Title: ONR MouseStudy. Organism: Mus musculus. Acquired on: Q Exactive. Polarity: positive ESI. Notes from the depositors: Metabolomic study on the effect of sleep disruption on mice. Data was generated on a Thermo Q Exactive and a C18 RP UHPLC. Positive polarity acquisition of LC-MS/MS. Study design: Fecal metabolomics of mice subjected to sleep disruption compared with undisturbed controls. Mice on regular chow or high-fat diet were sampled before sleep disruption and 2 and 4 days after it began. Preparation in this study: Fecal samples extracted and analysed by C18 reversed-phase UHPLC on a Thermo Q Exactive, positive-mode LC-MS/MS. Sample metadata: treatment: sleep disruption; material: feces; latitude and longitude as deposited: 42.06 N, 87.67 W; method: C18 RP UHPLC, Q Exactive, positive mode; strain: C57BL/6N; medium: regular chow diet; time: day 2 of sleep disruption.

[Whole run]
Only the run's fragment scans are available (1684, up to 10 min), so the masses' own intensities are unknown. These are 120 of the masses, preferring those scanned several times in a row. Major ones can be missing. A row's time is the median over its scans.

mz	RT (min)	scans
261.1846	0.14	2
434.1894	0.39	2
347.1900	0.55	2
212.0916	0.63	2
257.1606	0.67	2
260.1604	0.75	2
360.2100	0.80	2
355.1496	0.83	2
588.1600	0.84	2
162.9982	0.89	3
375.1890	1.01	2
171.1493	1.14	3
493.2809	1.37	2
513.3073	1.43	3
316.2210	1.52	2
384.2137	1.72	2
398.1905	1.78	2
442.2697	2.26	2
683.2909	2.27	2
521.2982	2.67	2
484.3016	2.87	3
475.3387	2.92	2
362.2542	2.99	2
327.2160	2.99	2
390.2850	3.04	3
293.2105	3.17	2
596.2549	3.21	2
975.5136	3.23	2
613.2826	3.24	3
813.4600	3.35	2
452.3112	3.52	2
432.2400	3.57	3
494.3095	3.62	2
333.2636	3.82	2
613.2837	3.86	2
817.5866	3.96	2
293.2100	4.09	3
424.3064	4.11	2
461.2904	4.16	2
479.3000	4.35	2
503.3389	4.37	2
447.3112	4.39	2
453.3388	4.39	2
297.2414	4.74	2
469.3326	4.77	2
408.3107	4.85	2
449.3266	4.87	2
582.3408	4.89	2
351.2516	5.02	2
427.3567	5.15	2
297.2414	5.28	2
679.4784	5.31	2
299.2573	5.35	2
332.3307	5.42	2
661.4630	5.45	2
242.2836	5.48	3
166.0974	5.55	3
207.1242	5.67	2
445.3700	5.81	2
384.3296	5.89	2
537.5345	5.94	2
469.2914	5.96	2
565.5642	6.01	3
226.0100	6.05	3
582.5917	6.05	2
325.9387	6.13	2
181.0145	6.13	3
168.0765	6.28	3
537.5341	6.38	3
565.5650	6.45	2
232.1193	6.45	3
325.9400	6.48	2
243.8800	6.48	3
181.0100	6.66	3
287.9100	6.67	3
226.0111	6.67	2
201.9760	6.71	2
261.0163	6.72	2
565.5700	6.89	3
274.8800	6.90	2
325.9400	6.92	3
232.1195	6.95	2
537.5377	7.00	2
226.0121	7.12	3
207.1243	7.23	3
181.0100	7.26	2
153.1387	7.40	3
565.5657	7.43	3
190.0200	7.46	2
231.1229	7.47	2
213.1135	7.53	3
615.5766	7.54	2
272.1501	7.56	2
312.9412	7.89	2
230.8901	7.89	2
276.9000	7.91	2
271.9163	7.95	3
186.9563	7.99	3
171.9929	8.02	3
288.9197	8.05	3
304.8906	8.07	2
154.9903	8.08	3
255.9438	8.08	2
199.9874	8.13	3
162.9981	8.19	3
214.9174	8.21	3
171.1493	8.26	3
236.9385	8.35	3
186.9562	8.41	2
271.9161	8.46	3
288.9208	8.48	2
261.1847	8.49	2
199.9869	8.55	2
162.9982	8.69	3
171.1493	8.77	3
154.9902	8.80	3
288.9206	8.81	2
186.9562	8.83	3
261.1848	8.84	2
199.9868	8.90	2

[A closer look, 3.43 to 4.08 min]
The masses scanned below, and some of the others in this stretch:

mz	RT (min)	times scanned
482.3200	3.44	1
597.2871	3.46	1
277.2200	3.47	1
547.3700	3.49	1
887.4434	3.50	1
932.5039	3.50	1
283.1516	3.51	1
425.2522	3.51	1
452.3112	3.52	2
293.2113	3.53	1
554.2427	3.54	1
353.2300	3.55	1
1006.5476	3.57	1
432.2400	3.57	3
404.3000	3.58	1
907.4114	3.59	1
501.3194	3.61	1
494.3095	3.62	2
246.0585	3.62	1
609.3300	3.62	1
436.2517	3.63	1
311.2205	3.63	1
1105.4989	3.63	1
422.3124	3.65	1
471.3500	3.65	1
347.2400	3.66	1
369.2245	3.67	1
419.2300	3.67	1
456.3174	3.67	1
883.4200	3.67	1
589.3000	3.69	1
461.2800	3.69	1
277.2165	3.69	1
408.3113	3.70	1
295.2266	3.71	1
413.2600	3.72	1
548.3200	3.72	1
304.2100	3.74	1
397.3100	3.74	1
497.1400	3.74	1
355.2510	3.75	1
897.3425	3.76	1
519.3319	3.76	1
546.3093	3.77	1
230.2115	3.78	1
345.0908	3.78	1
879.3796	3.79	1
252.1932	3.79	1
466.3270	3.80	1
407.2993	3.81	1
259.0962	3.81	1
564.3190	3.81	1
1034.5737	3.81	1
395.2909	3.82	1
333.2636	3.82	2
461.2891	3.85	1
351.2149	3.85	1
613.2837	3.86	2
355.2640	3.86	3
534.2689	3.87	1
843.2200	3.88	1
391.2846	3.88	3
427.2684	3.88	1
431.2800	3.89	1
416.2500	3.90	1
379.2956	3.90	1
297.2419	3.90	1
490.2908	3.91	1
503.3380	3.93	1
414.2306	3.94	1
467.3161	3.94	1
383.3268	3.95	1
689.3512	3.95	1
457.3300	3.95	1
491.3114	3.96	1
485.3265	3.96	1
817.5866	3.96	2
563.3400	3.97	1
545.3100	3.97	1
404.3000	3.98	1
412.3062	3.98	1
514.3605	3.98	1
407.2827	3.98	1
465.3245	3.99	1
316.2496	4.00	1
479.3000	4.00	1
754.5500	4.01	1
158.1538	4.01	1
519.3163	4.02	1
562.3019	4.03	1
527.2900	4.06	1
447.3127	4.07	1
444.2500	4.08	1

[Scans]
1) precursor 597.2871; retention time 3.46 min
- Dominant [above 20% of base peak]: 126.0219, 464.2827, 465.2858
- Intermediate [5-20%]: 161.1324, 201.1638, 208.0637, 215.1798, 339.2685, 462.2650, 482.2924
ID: Likely Taurochenodeoxycholic acid 3-sulfate, CC(CCC(=O)NCCS(=O)(=O)O)C1CCC2C3C(O)CC4CC(OS(=O)(=O)O)CCC4(C)C3CCC12C or a close isomer (C26H45NO9S2, [M+NH4]+). Confidence 0.90. Class: Steroids and steroid derivatives.
Candidates for C26H45NO9S2 [M+NH4]+, with the chance of each: 38% Taurochenodeoxycholic acid 3-sulfate, CC(CCC(=O)NCCS(=O)(=O)O)C1CCC2C3C(O)CC4CC(OS(=O)(=O)O)CCC4(C)C3CCC12C; 12% Taurochenodeoxycholic acid 7-sulfate, CC(CCC(=O)NCCS(=O)(=O)O)C1CCC2C3C(OS(=O)(=O)O)CC4CC(O)CCC4(C)C3CCC12C; 9% taurodeoxycholic acid 3-sulfate, CC(CCC(=O)NCCS(=O)(=O)O)C1CCC2C3CCC4CC(OS(=O)(=O)O)CCC4(C)C3CC(O)C12C; 41% not listed
Annotated peaks: 126.0219: C2H8NO3S+; 161.1324: C12H17+; 201.1638: C15H21+; 208.0637: C7H14NO4S+; 215.1798: C16H23+; 339.2685: C24H35O+; 464.2827: C22H42NO9+

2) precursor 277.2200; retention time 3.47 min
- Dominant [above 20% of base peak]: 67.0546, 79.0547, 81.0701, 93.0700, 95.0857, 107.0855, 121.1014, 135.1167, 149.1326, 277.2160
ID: Low-mass fragments fit 67.0546 C5H7+. Formula: undetermined. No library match.

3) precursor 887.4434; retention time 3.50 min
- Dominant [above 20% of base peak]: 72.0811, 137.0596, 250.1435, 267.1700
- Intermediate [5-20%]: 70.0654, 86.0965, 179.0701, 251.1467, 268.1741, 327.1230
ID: Low-mass fragments fit 86.0965 C5H12N+, 72.0811 C4H10N+, 70.0654 C4H8N+. Formula: undetermined. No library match.

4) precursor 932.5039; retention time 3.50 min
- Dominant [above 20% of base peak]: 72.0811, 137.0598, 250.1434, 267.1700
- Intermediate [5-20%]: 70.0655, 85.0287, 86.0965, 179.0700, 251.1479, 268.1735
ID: Low-mass fragments fit 86.0965 C5H12N+, 85.0287 C4H5O2+, 72.0811 C4H10N+, 70.0655 C4H8N+. Formula: undetermined. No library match.

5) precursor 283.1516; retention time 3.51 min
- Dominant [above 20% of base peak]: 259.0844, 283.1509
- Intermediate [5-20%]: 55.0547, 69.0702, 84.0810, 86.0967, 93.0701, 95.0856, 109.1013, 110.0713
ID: Low-mass fragments fit 109.1013 C8H13+, 95.0856 C7H11+, 93.0701 C7H9+, 86.0967 C5H12N+, 84.0810 C5H10N+, 69.0702 C5H9+, 55.0547 C4H7+. Possible markers: 86.0967 (leucine or isoleucine immonium), 84.0810 (lysine or pipecolate immonium). Formula: undetermined. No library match.

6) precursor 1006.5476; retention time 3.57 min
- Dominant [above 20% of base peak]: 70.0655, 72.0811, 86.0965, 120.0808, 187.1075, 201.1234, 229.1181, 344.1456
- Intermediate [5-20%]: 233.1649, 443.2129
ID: Likely formula C47H75N9O15 ([M+H]+, ion C47H76N9O15+). Confidence 0.71.
Annotated peaks: 70.0655: C4H8N+; 72.0811: C4H10N+; 86.0965: C5H12N+; 120.0808: C8H10N+; 187.1075: C8H15N2O3+; 201.1234: C9H17N2O3+; 233.1649: C14H21N2O+

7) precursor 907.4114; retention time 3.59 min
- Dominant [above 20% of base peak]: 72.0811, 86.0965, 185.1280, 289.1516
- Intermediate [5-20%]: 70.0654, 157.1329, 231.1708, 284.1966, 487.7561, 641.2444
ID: Low-mass fragments fit 86.0965 C5H12N+, 72.0811 C4H10N+, 70.0654 C4H8N+. Possible markers: 86.0965 (leucine or isoleucine immonium). Formula: undetermined. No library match.

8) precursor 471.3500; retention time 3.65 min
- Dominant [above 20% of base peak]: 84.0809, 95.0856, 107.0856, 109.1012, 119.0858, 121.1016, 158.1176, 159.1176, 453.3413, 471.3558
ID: Precursor loses H2O to 453.3413. Low-mass fragments fit 159.1176 C12H15+, 121.1016 C9H13+, 119.0858 C9H11+, 109.1012 C8H13+, 107.0856 C8H11+, 95.0856 C7H11+, 84.0809 C5H10N+. Possible markers: 84.0809 (lysine or pipecolate immonium). Formula: undetermined. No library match.

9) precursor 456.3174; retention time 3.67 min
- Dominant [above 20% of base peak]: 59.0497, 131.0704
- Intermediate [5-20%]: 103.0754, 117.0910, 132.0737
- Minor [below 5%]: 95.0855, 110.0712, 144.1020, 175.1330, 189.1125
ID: Likely formula C21H42O9 ([M+NH4]+, ion C21H46NO9+). A better scan would help confirm this. Confidence 0.87.
Candidates for C21H42O9 [M+NH4]+, with the chance of each: 13% CC(O)COC(C)COC(C)COC(C)COC(C)COC(C)COC(C)C(=O)O (in silico); 4% CC(O)COC(C)COC(C)COC(C)COC(C)COC(C)COCCC(=O)O; 83% not listed
Annotated peaks: 59.0497: C3H7O+; 103.0754: C5H11O2+; 117.0910: C6H13O2+; 131.0704: C6H11O3+; 189.1125: C9H17O4+

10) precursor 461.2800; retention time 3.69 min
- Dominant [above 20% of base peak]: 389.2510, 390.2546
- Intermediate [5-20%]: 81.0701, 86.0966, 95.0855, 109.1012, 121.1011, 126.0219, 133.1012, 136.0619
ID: Low-mass fragments fit 133.1012 C10H13+, 121.1011 C9H13+, 109.1012 C8H13+, 95.0855 C7H11+, 86.0966 C5H12N+, 81.0701 C6H9+. Formula: undetermined. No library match.

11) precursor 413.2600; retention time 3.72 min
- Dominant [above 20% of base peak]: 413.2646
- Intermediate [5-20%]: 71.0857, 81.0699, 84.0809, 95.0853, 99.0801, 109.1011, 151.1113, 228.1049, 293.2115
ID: Low-mass fragments fit 109.1011 C8H13+, 95.0853 C7H11+, 84.0809 C5H10N+, 81.0699 C6H9+, 71.0857 C5H11+. Possible markers: 84.0809 (lysine or pipecolate immonium). Formula: undetermined. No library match.

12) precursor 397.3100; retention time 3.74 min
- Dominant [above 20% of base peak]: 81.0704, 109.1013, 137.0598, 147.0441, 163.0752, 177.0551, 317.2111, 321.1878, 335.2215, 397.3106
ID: Likely formula C27H40O2 ([M+H]+, ion C27H41O2+). Confidence 0.74.
Candidates for C27H40O2 [M+H]+, with the chance of each: 24% delta-Tocotrienol, CC(C)=CCCC(C)=CCCC(C)=CCCC1(C)CCc2cc(O)cc(C)c2O1; 3% CC(C)=CCCC(C)=CCCC(C)=CCCC1(C)CCc2cc(C)cc(O)c2O1; 73% not listed
Annotated peaks: 81.0704: C6H9+; 109.1013: C8H13+; 137.0598: C8H9O2+; 147.0441: C9H7O2+; 163.0752: C10H11O2+; 397.3106: precursor

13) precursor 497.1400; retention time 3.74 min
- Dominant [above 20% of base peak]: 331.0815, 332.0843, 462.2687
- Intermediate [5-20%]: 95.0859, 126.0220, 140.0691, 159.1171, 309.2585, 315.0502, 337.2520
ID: Low-mass fragments fit 159.1171 C12H15+, 95.0859 C7H11+. Ranked ion formulas (unconfirmed): C21H25N2O12+, score 0.09. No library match.

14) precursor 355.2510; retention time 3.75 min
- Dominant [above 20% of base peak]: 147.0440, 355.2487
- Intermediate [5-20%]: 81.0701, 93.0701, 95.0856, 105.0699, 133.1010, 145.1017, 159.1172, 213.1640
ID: Low-mass fragments fit 145.1017 C11H13+, 133.1010 C10H13+, 105.0699 C8H9+, 95.0856 C7H11+, 93.0701 C7H9+, 81.0701 C6H9+. Ranked ion formulas (unconfirmed): C19H36N2O2P+, score 0.28. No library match.

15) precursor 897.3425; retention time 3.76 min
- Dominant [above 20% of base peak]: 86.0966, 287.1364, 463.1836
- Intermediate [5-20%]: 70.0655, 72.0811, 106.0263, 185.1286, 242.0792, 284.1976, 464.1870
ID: Low-mass fragments fit 86.0966 C5H12N+, 72.0811 C4H10N+, 70.0655 C4H8N+. Possible markers: 86.0966 (leucine or isoleucine immonium), 70.0655 (proline immonium). Formula: undetermined. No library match.

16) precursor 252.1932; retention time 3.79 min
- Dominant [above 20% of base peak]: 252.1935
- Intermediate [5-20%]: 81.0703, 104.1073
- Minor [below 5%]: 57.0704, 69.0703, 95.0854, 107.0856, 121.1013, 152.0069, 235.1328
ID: Likely formula C13H27NO2 ([M+Na]+, ion C13H27NNaO2+). Confidence 0.76. Class: Fatty Acyls. This ion alone may not settle the call.
Annotated peaks: 57.0704: C4H9+; 69.0703: C5H9+; 81.0703: C6H9+; 95.0854: C7H11+; 104.1073: C5H14NO+; 107.0856: C8H11+; 121.1013: C9H13+; 252.1935: precursor

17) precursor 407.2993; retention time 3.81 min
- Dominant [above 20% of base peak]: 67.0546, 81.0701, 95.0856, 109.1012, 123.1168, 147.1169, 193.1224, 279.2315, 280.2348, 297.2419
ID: Likely formula C21H42O7 ([M+H]+, ion C21H43O7+). A better scan would help confirm this. Confidence 0.71.
Annotated peaks: 67.0546: C5H7+; 81.0701: C6H9+; 95.0856: C7H11+; 109.1012: C8H13+; 123.1168: C9H15+; 147.1169: C11H15+; 193.1224: C12H17O2+; 279.2315: C18H31O2+; 297.2419: C18H33O3+

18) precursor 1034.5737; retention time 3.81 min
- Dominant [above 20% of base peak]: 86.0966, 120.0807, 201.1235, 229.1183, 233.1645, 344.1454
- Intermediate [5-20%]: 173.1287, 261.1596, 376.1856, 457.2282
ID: Tentative composition C49H80N9O15+. Confidence 0.59.
Annotated peaks: 86.0966: C5H12N+; 120.0807: C8H10N+; 173.1287: C8H17N2O2+; 201.1235: C9H17N2O3+; 233.1645: C14H21N2O+; 261.1596: C15H21N2O2+

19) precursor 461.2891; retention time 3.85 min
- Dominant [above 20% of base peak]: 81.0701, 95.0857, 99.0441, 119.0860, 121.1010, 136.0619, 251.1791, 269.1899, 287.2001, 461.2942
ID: Low-mass fragments fit 121.1010 C9H13+, 119.0860 C9H11+, 95.0857 C7H11+, 81.0701 C6H9+. Formula: undetermined. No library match.

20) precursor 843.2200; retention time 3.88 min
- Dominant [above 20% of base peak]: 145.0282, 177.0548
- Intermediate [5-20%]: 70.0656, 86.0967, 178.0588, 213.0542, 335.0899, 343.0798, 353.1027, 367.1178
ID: Low-mass fragments fit 86.0967 C5H12N+, 70.0656 C4H8N+. Formula: undetermined. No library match.

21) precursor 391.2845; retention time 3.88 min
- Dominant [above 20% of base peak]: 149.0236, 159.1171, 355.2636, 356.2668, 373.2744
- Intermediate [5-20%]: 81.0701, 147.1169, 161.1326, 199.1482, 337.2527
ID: Likely cholic acid, CC(CCC(=O)O)C1CCC2C3C(O)CC4CC(O)CCC4(C)C3CC(O)C12C or a close isomer (C24H40O5, [M+H-H2O]+). Confidence 0.74. Class: Steroids and steroid derivatives.
Candidates, with the chance of each: 35% cholic acid, CC(CCC(=O)O)C1CCC2C3C(O)CC4CC(O)CCC4(C)C3CC(O)C12C as [M+H-H2O]+; 4% CC(CCC(=O)O)C1CCC2C3CCC4CC(O)CCC4(C)C34OC4CC12C as [M+H]+; 4% 3beta-Hydroxy-11-oxo-5beta-cholan-24-oic Acid, CC(CCC(=O)O)C1CCC2C3CCC4CC(O)CCC4(C)C3C(=O)CC12C as [M+H]+; 4% CC(CCC(=O)O)C1CCC2C3C(O)CC4CC(O)CCC4(C)C3C(O)CC12C as [M+H-H2O]+; 4% 3alpha,12alpha,15alpha-Trihydroxy-5beta-cholan-24-oic Acid, CC(CCC(=O)O)C1CC(O)C2C3CCC4CC(O)CCC4(C)C3CC(O)C12C as [M+H-H2O]+; 49% not listed
Annotated peaks: 81.0701: C6H9+; 147.1169: C11H15+; 149.0236: C8H5O3+; 159.1171: C12H15+; 161.1326: C12H17+; 199.1482: C15H19+; 337.2527: C24H33O+ (3 H2O lost); 355.2636: C24H35O2+ (2 H2O lost); 373.2744: C24H37O3+ (H2O lost)

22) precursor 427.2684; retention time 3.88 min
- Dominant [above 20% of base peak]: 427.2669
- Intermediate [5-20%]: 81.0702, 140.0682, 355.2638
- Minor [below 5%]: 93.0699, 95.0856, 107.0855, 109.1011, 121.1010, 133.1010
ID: Low-mass fragments fit 133.1010 C10H13+, 121.1010 C9H13+, 109.1011 C8H13+, 107.0855 C8H11+, 95.0856 C7H11+, 93.0699 C7H9+, 81.0702 C6H9+. Formula: undetermined. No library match.

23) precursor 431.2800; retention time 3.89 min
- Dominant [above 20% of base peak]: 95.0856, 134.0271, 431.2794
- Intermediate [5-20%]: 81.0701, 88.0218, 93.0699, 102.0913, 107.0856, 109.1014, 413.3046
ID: Low-mass fragments fit 109.1014 C8H13+, 107.0856 C8H11+, 95.0856 C7H11+, 93.0699 C7H9+, 81.0701 C6H9+. Formula: undetermined. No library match.

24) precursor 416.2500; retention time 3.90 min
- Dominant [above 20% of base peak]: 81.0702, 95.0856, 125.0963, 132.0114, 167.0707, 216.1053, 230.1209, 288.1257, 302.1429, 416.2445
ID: Low-mass fragments fit 95.0856 C7H11+, 81.0702 C6H9+. Formula: undetermined. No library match.

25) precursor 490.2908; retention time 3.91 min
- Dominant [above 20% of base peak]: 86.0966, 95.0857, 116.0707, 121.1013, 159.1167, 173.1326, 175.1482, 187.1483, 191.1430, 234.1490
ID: Likely formula C26H39N3O6 ([M+H]+, ion C26H40N3O6+). Confidence 0.74. Class: Carboxylic acids and derivatives.
Annotated peaks: 86.0966: C5H12N+; 95.0857: C7H11+; 116.0707: C5H10NO2+; 121.1013: C9H13+; 159.1167: C12H15+; 173.1326: C13H17+; 175.1482: C13H19+; 187.1483: C14H19+; 191.1430: C13H19O+; 234.1490: C14H20NO2+

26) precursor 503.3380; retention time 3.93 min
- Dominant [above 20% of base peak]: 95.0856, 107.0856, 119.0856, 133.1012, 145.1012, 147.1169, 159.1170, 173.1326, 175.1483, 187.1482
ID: [M+H]+ of C30H46O6. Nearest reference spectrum ilexgeninA, CC1CCC2(C(=O)O)CCC3(C)C(=CCC4C5(C)CCC(O)C(C)(C(=O)O)C5CCC43C)C2C1(C)O; the fit is partial, so an isomer is as likely. Class: Prenol lipids.
Annotated peaks: 95.0856: C7H11+; 107.0856: C8H11+; 119.0856: C9H11+; 133.1012: C10H13+; 145.1012: C11H13+; 147.1169: C11H15+; 159.1170: C12H15+; 173.1326: C13H17+; 175.1483: C13H19+; 187.1482: C14H19+

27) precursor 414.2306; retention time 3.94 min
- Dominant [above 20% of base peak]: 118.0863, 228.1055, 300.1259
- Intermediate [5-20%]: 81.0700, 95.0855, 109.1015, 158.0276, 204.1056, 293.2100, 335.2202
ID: Ranked ion formulas (unconfirmed): C21H36NO5S+, score 0.81. If right, neutral C21H35NO5S, [M+H]+. If C21H36NO5S+: peaks explained: 335.2202 C20H31O4+, 300.1259 C14H22NO4S+, 293.2100 C18H29O3+, 228.1055 C11H18NO2S+, 204.1056 C9H18NO2S+, 158.0276 C6H8NO2S+, 118.0863 C5H12NO2+, 109.1015 C8H13+, 95.0855 C7H11+, 81.0700 C6H9+. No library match.

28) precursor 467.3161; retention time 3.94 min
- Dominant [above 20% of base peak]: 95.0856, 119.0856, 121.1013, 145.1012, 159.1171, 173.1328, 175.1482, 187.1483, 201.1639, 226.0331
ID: Elutes with scan 26, and together they fit one molecule, C30H46O6, as [M+H]+ there and [M+H-2H2O]+ here. From this scan alone: Low-mass fragments fit 173.1328 C13H17+, 159.1171 C12H15+, 145.1012 C11H13+, 121.1013 C9H13+, 119.0856 C9H11+, 95.0856 C7H11+. Formula: undetermined. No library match.

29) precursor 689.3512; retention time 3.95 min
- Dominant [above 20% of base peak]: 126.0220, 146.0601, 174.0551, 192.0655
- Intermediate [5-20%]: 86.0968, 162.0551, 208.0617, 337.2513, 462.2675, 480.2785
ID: Low-mass fragments fit 86.0968 C5H12N+. Formula: undetermined. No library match.

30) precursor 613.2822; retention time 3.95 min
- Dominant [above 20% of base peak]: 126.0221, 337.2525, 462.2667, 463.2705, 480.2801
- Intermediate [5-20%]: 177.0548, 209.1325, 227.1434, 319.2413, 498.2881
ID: [M+NH4]+ of C26H45NO10S2; a weak lead is 3-Sulfocholyltaurine, CC(CCC(=O)NCCS(=O)(=O)O)C1CCC2C3C(O)CC4CC(OS(=O)(=O)O)CCC4(C)C3CC(O)C12C or something close to it. Confidence 0.52. Class: Steroids and steroid derivatives.
Candidates for C26H45NO10S2 [M+NH4]+, with the chance of each: 28% 3-Sulfocholyltaurine, CC(CCC(=O)NCCS(=O)(=O)O)C1CCC2C3C(O)CC4CC(OS(=O)(=O)O)CCC4(C)C3CC(O)C12C; 14% CC(CCC(=O)NCCS(=O)(=O)O)C1CCC2C3C(OS(=O)(=O)O)CC4CC(O)CCC4(C)C3CC(O)C12C; 3% CC(CCC(=O)NCCS(=O)(=O)O)C1CCC2C3C(O)CC4CC(O)CCC4(C)C3CC(OS(=O)(=O)O)C12C (in silico); 55% not listed
Annotated peaks: 126.0221: C2H8NO3S+; 177.0548: C10H9O3+; 227.1434: C16H19O+; 462.2667: C22H40NO9+

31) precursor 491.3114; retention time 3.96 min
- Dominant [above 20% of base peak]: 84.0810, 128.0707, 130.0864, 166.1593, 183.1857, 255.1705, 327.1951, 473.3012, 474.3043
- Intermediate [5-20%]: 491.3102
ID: Tentative composition C27H43N2O6+. Confidence 0.77.
Annotated peaks: 84.0810: C5H10N+; 128.0707: C6H10NO2+; 130.0864: C6H12NO2+; 166.1593: C11H20N+; 183.1857: C11H23N2+; 255.1705: C13H23N2O3+; 327.1951: C21H27O3+; 473.3012: C27H41N2O5+ (H2O lost); 491.3102: precursor

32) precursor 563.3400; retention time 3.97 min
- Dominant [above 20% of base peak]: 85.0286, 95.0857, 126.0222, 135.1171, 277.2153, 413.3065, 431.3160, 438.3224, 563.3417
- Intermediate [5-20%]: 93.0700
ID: Low-mass fragments fit 135.1171 C10H15+, 95.0857 C7H11+, 93.0700 C7H9+, 85.0286 C4H5O2+. Formula: undetermined. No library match.

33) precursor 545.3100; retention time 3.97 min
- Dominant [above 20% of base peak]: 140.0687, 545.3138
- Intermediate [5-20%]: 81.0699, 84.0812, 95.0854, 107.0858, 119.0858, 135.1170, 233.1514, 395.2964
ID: Low-mass fragments fit 135.1170 C10H15+, 119.0858 C9H11+, 107.0858 C8H11+, 95.0854 C7H11+, 84.0812 C5H10N+, 81.0699 C6H9+. Possible markers: 84.0812 (lysine or pipecolate immonium). Formula: undetermined. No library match.

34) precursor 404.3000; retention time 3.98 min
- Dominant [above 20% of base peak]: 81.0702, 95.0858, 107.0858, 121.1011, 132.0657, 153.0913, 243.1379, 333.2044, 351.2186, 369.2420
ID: Tentative composition C21H42NO6+. This ion alone may not settle the call. Confidence 0.68.
Annotated peaks: 81.0702: C6H9+; 95.0858: C7H11+; 107.0858: C8H11+; 121.1011: C9H13+; 132.0657: C5H10NO3+; 153.0913: C9H13O2+

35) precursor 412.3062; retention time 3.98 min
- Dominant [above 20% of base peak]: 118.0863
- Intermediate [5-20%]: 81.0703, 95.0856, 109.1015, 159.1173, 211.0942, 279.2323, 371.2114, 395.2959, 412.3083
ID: Tentative composition C23H42NO5+. Confidence 0.82.
Annotated peaks: 81.0703: C6H9+; 95.0856: C7H11+; 109.1015: C8H13+; 118.0863: C5H12NO2+; 159.1173: C12H15+; 279.2323: C18H31O2+; 412.3083: precursor

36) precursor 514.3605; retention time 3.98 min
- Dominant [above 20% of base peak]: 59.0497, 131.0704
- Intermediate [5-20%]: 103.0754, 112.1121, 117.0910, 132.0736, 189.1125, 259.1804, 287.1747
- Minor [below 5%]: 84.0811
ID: Likely formula C24H48O10 ([M+NH4]+, ion C24H52NO10+). Confidence 0.82.
Candidates for C24H48O10 [M+NH4]+, with the chance of each: 12% CC(O)COC(C)COC(C)COC(C)COC(C)COC(C)COC(C)COC(C)C(=O)O (in silico); 5% CC(O)COC(C)COC(C)COC(C)COC(C)COC(C)COC(C)COCCC(=O)O; 3% CC(O)COC(C)COC(C)COC(C)C(=O)OC(C)COC(C)COC(C)COC(C)CO; 80% not listed
Annotated peaks: 59.0497: C3H7O+; 103.0754: C5H11O2+; 117.0910: C6H13O2+; 131.0704: C6H11O3+; 189.1125: C9H17O4+

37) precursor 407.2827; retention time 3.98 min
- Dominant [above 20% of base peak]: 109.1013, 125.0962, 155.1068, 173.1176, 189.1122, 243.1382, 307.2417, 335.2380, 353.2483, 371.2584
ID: Likely 3-alpha-7-beta-12-keto, CC(CCC(=O)O)C1CCC2C3C(O)CC4CC(O)CCC4(C)C3CC(=O)C12C or a close isomer (C24H38O5, [M+H]+). Confidence 0.82. Class: Steroids and steroid derivatives.
Candidates for C24H38O5 [M+H]+, with the chance of each: 49% 3-alpha-7-beta-12-keto, CC(CCC(=O)O)C1CCC2C3C(O)CC4CC(O)CCC4(C)C3CC(=O)C12C; 13% 3alpha,12beta-Dihydroxy-11-oxo-5beta-cholan-24-oic Acid, CC(CCC(=O)O)C1CCC2C3CCC4CC(O)CCC4(C)C3C(=O)C(O)C12C; 6% 3alpha,9alpha-Dihydroxy-11-oxo-5beta-cholan-24-oic Acid, CC(CCC(=O)O)C1CCC2C3CCC4CC(O)CCC4(C)C3(O)C(=O)CC12C; 6% CC(CCC(=O)O)C1CC(=O)C2C3CCC4CC(O)CCC4(C)C3CC(O)C12C; 26% not listed
Annotated peaks: 109.1013: C8H13+; 125.0962: C8H13O+; 155.1068: C9H15O2+; 173.1176: C9H17O3+; 189.1122: C9H17O4+; 307.2417: C23H31+; 335.2380: C24H31O+; 353.2483: C24H33O2+ (3 H2O lost); 371.2584: C24H35O3+ (2 H2O lost)

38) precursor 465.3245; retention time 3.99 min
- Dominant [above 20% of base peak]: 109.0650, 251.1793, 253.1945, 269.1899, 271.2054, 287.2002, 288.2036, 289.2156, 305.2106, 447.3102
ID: Likely formula C27H44O6 ([M+H]+, ion C27H45O6+). Confidence 0.83. Class: Steroids and steroid derivatives.
Annotated peaks: 109.0650: C7H9O+; 251.1793: C19H23+; 253.1945: C19H25+; 271.2054: C19H27O+; 287.2002: C19H27O2+; 289.2156: C19H29O2+; 305.2106: C19H29O3+; 447.3102: C27H43O5+ (H2O lost)

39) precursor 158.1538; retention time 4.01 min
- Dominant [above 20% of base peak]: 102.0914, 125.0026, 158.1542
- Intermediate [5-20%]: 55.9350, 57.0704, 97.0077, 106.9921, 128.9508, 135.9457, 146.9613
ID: Likely formula C9H19NO ([M+H]+, ion C9H20NO+).

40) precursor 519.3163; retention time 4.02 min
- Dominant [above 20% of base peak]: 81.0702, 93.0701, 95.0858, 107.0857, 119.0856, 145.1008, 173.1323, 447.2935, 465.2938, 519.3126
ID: Comes out with scan 36, and the two masses fit one molecule, C24H48O10, as [M+NH4]+ there and [M+Na]+ here. From this scan alone: Low-mass fragments fit 173.1323 C13H17+, 145.1008 C11H13+, 119.0856 C9H11+, 107.0857 C8H11+, 95.0858 C7H11+, 93.0701 C7H9+, 81.0702 C6H9+. Formula: undetermined. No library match.

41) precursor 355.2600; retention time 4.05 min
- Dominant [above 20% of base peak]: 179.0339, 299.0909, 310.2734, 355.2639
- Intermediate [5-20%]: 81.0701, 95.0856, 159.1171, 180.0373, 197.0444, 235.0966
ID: Low-mass fragments fit 159.1171 C12H15+, 95.0856 C7H11+, 81.0701 C6H9+. Formula: undetermined. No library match.

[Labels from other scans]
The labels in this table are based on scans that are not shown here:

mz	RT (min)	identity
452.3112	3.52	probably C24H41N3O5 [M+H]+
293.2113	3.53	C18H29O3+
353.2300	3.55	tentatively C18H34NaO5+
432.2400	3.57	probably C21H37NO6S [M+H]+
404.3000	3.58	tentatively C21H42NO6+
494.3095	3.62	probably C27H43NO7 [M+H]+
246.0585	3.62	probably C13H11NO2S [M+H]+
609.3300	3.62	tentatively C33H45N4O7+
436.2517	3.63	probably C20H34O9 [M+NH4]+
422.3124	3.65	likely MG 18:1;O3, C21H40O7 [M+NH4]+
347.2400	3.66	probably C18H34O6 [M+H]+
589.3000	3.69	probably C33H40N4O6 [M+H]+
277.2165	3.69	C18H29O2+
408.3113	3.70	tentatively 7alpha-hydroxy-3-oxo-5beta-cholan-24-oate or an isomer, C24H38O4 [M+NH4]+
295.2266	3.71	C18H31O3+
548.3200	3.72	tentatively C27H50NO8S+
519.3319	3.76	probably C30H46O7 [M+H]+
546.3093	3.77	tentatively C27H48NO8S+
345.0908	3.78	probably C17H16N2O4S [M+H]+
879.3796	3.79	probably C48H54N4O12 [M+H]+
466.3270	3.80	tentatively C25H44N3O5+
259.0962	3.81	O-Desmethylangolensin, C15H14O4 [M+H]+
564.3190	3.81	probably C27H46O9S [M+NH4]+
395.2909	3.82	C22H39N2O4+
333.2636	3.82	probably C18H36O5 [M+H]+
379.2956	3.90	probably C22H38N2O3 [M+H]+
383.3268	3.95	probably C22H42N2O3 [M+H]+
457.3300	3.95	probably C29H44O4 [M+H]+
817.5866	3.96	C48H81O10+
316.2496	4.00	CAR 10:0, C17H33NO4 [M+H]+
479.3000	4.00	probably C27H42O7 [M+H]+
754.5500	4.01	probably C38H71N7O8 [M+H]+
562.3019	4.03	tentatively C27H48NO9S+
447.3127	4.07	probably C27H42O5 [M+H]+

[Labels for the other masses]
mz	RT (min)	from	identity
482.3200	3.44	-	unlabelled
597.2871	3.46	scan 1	likely Taurochenodeoxycholic acid 3-sulfate or an isomer, C26H45NO9S2 [M+NH4]+
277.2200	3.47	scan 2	unlabelled
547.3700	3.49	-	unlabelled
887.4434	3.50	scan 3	unlabelled
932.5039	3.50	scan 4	unlabelled
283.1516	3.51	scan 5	unlabelled
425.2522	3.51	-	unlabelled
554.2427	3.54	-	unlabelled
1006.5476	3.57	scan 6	probably C47H75N9O15 [M+H]+
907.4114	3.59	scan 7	unlabelled
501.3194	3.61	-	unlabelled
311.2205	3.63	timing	probably [M+H-2H2O]+ of the molecule that gives 347.2400 (C18H34O6)
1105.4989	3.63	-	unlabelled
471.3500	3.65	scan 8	unlabelled
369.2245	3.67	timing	probably [M+Na]+ of the molecule that gives 347.2400 (C18H34O6)
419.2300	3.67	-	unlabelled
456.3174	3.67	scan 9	probably C21H42O9 [M+NH4]+
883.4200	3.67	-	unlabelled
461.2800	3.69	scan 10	unlabelled
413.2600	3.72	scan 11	unlabelled
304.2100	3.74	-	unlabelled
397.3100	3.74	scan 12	probably C27H40O2 [M+H]+
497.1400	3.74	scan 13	unlabelled
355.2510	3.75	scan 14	unlabelled
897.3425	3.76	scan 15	unlabelled
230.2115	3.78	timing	probably [M+H]+ of the molecule that gives 252.1932 (C13H27NO2)
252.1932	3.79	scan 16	probably C13H27NO2 [M+Na]+
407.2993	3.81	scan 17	probably C21H42O7 [M+H]+
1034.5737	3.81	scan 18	tentatively C49H80N9O15+
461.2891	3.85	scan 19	unlabelled
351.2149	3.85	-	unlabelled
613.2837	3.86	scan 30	tentatively 3-Sulfocholyltaurine or an isomer, C26H45NO10S2 [M+NH4]+
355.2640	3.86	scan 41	unlabelled
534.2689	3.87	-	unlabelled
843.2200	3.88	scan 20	unlabelled
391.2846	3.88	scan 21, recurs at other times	likely cholic acid or an isomer, C24H40O5 [M+H-H2O]+ (perhaps background, or a peak's tail)
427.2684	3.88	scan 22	unlabelled
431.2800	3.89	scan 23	unlabelled
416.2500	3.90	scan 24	unlabelled
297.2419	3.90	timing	probably [M+H-2H2O]+ of the molecule that gives 333.2636 (C18H36O5)
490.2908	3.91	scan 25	probably C26H39N3O6 [M+H]+
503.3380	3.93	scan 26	tentatively ilexgeninA or an isomer, C30H46O6 [M+H]+
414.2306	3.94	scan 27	unlabelled
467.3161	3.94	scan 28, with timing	probably [M+H-2H2O]+ of the molecule that gives 503.3380 (tentatively ilexgeninA or an isomer)
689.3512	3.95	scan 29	unlabelled
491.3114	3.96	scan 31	tentatively C27H43N2O6+
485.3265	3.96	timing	probably [M+H-H2O]+ of the molecule that gives 503.3380 (tentatively ilexgeninA or an isomer)
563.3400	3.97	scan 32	unlabelled
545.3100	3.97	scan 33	unlabelled
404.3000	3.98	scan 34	tentatively C21H42NO6+
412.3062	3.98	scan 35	tentatively C23H42NO5+
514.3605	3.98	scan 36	probably C24H48O10 [M+NH4]+
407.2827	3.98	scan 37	likely 3-alpha-7-beta-12-keto or an isomer, C24H38O5 [M+H]+
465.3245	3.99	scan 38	probably C27H44O6 [M+H]+
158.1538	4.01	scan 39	probably C9H19NO [M+H]+
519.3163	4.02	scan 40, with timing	probably [M+Na]+ of the molecule that gives 514.3605 (C24H48O10)
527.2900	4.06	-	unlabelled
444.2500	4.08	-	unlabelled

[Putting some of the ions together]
- At 3.66 min, 3 masses probably come from one molecule, C18H34O6: 347.2400 [M+H]+, 369.2245 [M+Na]+ and 311.2205 [M+H-2H2O]+.
- At 3.79 min, 2 masses probably come from one molecule, C13H27NO2: 252.1932 [M+Na]+ and 230.2115 [M+H]+.
- At 3.82 min, 2 masses probably come from one molecule, C18H36O5: 333.2636 [M+H]+ and 297.2419 [M+H-2H2O]+.
- At 3.93 min, 3 masses probably come from one molecule, tentatively ilexgeninA or an isomer (C30H46O6): 503.3380 [M+H]+, 485.3265 [M+H-H2O]+ and 467.3161 [M+H-2H2O]+.
- At 3.98 min, 2 masses probably come from one molecule, C24H48O10: 514.3605 [M+NH4]+ and 519.3163 [M+Na]+.